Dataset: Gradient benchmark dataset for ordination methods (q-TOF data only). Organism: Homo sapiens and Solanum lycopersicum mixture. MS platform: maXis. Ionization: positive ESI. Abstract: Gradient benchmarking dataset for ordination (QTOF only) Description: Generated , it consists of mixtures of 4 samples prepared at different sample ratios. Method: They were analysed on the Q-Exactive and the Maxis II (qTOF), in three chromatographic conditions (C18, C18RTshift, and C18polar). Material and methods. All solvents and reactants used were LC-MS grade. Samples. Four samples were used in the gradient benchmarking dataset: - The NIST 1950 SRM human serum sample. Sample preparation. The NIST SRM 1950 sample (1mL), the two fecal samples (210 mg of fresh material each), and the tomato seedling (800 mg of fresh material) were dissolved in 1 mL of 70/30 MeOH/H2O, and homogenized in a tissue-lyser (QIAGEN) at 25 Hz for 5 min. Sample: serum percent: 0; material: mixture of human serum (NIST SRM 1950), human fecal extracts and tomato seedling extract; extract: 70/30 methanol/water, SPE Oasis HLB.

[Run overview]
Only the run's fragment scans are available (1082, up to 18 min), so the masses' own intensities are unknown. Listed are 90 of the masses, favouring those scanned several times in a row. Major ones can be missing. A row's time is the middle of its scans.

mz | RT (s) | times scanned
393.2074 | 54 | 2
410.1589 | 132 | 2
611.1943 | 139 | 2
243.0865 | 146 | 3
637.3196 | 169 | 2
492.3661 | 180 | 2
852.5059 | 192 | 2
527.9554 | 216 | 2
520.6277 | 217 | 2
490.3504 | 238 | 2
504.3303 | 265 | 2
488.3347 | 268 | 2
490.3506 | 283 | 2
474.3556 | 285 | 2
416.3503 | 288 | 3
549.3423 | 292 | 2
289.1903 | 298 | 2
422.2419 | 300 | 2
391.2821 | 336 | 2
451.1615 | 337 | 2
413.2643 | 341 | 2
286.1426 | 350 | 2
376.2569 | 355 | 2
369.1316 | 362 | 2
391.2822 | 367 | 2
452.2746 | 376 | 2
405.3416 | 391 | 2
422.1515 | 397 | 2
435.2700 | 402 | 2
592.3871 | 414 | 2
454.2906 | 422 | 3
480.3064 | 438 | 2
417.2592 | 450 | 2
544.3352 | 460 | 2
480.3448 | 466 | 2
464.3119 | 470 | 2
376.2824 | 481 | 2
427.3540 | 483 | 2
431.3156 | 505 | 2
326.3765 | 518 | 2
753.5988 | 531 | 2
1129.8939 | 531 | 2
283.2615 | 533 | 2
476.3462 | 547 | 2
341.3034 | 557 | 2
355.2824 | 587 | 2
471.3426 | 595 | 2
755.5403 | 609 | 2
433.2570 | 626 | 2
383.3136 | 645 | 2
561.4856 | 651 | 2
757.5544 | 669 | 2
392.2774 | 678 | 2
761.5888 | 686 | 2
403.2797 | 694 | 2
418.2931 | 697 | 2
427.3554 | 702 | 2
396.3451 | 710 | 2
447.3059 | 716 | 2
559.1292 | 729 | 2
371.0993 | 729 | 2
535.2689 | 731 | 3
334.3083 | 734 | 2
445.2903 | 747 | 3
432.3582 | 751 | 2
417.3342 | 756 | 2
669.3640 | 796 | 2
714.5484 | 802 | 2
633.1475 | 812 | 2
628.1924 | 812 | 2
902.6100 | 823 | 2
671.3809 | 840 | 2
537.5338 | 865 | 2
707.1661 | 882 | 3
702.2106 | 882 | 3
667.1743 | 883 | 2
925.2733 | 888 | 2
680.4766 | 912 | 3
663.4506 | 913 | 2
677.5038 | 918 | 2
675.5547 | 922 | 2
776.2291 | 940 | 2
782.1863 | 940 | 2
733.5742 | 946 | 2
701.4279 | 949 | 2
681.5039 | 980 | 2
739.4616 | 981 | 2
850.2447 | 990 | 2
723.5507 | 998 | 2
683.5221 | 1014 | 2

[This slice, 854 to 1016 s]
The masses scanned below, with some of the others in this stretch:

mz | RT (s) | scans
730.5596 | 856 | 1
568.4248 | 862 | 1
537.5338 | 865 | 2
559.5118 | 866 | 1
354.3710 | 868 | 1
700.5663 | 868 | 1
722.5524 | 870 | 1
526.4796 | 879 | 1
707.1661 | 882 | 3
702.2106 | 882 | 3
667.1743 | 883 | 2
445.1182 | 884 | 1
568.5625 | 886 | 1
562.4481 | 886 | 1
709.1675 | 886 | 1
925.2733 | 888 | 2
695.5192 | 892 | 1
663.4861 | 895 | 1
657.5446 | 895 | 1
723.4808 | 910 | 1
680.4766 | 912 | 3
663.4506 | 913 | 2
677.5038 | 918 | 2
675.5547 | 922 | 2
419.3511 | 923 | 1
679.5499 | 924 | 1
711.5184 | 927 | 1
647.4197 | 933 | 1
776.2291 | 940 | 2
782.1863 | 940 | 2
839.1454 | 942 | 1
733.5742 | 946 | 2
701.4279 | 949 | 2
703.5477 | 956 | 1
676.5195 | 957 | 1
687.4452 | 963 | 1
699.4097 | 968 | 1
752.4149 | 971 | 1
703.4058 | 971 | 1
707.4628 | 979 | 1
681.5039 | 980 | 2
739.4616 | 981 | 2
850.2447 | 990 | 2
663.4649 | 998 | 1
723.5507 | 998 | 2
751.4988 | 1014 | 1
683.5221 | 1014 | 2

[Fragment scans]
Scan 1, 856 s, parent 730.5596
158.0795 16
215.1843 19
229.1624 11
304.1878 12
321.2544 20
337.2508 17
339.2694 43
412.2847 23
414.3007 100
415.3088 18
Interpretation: C44H76NO7+; most likely C44H75NO7 as [M+H]+. No structure assigned. Estimated probability 0.80.
Peaks:
- 337.2508 C24H33O+
- 339.2694 C24H35O+
- 412.2847 C26H38NO3+
- 414.3007 C26H40NO3+
- 415.3088 C26H41NO3+•
Candidates for C44H75NO7 [M+H]+, with the chance of each:
- 0.20 CCCCCCC(O)CC=CCCCCCCCC(=O)OC1CCC2(C)C(CCC3C2CC(O)C2(C)C(C(C)CCC(=O)NCC(=O)O)CCC32)C1 (in silico)
- 0.80 none of these

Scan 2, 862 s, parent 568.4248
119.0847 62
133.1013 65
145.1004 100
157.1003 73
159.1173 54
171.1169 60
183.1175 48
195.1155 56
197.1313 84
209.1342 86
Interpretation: Fragments with one fitting formula: 171.1169 C13H15+, 159.1173 C12H15+, 157.1003 C12H13+, 145.1004 C11H13+, 133.1013 C10H13+, 119.0847 C9H11+.

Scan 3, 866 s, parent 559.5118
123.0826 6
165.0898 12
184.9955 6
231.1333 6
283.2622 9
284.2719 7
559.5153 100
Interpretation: Ion formula probably C34H68N2NaO2+. Another ion of the same compound would help confirm this.

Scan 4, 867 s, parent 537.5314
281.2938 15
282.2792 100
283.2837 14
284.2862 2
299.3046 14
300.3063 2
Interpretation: [M+H]+ of C34H68N2O2; a weak lead is N-[2-(hexadecanoylamino)ethyl]hexadecanamide, CCCCCCCCCCCCCCCC(=O)NCCNC(=O)CCCCCCCCCCCCCCC or something close to it. Estimated probability 0.51. Likely class: Fatty Acyls.
Peaks:
- 281.2938 C18H37N2+
- 282.2792 C18H36NO+
- 299.3046 C18H39N2O+
Candidates for C34H68N2O2 [M+H]+, with the chance of each:
- 0.40 N-[2-(hexadecanoylamino)ethyl]hexadecanamide, CCCCCCCCCCCCCCCC(=O)NCCNC(=O)CCCCCCCCCCCCCCC
- 0.60 none of these

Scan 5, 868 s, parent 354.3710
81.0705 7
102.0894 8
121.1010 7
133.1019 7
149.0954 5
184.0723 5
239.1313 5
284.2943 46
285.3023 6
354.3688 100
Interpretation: Ranked ion formulas (unconfirmed): C23H48NO+, score 0.81. Top candidate: [M+H]+ of C23H47NO. Under C23H48NO+: assigned ions: 284.2943 C18H38NO+, 121.1010 C9H13+, 81.0705 C6H9+.

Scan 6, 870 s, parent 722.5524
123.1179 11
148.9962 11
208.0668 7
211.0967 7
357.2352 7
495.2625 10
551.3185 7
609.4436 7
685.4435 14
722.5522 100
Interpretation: Ion formula C40H77NNaO8+; adduct and structure open. Another ion of the same compound would help confirm this.

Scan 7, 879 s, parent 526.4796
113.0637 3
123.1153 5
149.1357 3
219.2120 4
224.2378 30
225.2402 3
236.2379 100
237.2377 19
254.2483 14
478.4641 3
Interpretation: Ion formula probably C32H64NO4+. Estimated probability 0.82.
Peaks:
- 224.2378 C15H30N+
- 236.2379 C16H30N+
- 254.2483 C16H32NO+

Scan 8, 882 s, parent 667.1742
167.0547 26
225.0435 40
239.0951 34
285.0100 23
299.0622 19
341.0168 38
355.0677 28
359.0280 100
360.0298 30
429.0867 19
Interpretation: Likely siloxane background ion. Estimated probability 0.95.

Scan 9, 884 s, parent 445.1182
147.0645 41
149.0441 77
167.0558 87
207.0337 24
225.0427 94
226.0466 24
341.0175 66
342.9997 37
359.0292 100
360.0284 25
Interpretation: Likely siloxane background ion. Estimated probability 0.95.

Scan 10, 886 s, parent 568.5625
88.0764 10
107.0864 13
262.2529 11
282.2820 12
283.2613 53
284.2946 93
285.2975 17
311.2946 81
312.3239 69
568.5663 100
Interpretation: Fragments with one fitting formula: 88.0764 C4H10NO+.

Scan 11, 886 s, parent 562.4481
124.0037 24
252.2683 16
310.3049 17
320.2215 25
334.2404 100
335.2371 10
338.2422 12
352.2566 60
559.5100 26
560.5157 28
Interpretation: C31H64NO5S+; most likely C31H63NO5S as [M+H]+. No structure assigned. Some main peaks are unassigned, so the spectrum may be mixed.

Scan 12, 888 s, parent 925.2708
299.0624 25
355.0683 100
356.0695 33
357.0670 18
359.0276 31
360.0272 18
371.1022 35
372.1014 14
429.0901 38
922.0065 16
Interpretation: Likely siloxane background ion. Estimated probability 0.95.

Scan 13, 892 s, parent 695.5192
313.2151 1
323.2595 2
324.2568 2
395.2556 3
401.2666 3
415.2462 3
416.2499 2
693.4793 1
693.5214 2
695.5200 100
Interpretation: Ion formula C42H72NaO6+; adduct and structure open. Another ion of the same compound would help confirm this.

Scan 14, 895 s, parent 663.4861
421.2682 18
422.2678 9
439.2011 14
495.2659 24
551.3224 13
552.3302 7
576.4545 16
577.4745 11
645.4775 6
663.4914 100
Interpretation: Ion formula probably C36H68N2NaO7+.

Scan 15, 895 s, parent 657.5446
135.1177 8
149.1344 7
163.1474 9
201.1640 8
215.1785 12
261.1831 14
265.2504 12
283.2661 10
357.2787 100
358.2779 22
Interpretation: C42H73O5+; most likely C42H72O5 as [M+H]+. No structure assigned. Estimated probability 0.79.
Peaks:
- 163.1474 C12H19+
- 201.1640 C15H21+
- 215.1785 C16H23+
- 261.1831 C17H25O2+
- 357.2787 C24H37O2+

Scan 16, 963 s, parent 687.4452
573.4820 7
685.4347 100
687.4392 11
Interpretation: Ranked ion formulas (unconfirmed): C35H70NaO7P2+, score 0.11.

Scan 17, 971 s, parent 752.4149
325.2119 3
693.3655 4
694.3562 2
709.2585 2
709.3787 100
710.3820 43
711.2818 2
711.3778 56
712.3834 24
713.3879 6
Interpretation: Ranked ion formulas (unconfirmed): C37H63NNaO13+, score 0.20.

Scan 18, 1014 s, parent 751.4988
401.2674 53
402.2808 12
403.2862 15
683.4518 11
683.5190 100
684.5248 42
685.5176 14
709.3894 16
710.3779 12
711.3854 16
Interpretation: Ranked ion formulas (unconfirmed): C41H72N2O8P+, score 0.10.

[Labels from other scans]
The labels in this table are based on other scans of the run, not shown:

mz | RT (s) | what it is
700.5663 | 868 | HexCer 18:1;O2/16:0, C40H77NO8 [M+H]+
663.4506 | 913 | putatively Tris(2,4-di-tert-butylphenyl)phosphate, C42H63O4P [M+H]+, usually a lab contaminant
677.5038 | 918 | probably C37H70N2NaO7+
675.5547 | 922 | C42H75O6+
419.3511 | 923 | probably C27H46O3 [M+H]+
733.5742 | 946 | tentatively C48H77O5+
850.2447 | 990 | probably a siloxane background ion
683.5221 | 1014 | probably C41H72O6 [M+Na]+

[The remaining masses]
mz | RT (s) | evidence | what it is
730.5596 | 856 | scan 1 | probably C44H75NO7 [M+H]+
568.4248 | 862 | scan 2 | unknown
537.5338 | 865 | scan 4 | tentatively N-[2-(hexadecanoylamino)ethyl]hexadecanamide or an isomer, C34H68N2O2 [M+H]+, usually a lab contaminant
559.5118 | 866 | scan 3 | tentatively C34H68N2NaO2+
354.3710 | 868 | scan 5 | unknown
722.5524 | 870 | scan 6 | probably C40H77NNaO8+
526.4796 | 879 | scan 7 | tentatively C32H64NO4+
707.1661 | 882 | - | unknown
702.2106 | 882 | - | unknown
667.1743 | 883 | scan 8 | probably a siloxane background ion
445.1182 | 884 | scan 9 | probably a siloxane background ion
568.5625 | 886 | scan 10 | unknown
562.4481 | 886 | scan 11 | probably C31H63NO5S [M+H]+ (the spectrum may be mixed)
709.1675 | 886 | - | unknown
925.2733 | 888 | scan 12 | probably a siloxane background ion
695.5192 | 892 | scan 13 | probably C42H72NaO6+
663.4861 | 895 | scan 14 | tentatively C36H68N2NaO7+
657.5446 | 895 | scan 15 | probably C42H72O5 [M+H]+
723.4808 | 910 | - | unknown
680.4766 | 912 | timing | probably [M+NH4]+ of the molecule that gives 663.4506 (putatively Tris(2,4-di-tert-butylphenyl)phosphate), usually a lab contaminant
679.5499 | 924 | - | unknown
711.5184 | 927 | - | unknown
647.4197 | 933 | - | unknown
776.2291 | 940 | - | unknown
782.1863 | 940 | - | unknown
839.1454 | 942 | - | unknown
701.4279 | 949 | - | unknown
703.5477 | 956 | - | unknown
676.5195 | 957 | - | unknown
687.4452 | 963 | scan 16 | unknown
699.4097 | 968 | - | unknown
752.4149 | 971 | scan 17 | unknown
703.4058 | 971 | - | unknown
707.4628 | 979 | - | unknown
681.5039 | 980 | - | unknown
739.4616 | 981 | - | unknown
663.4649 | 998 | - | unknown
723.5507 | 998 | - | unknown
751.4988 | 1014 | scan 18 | unknown

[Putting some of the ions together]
- At 913 s, 2 masses probably come from one molecule, putatively Tris(2,4-di-tert-butylphenyl)phosphate (C42H63O4P), usually a lab contaminant: 663.4506 [M+H]+ and 680.4766 [M+NH4]+.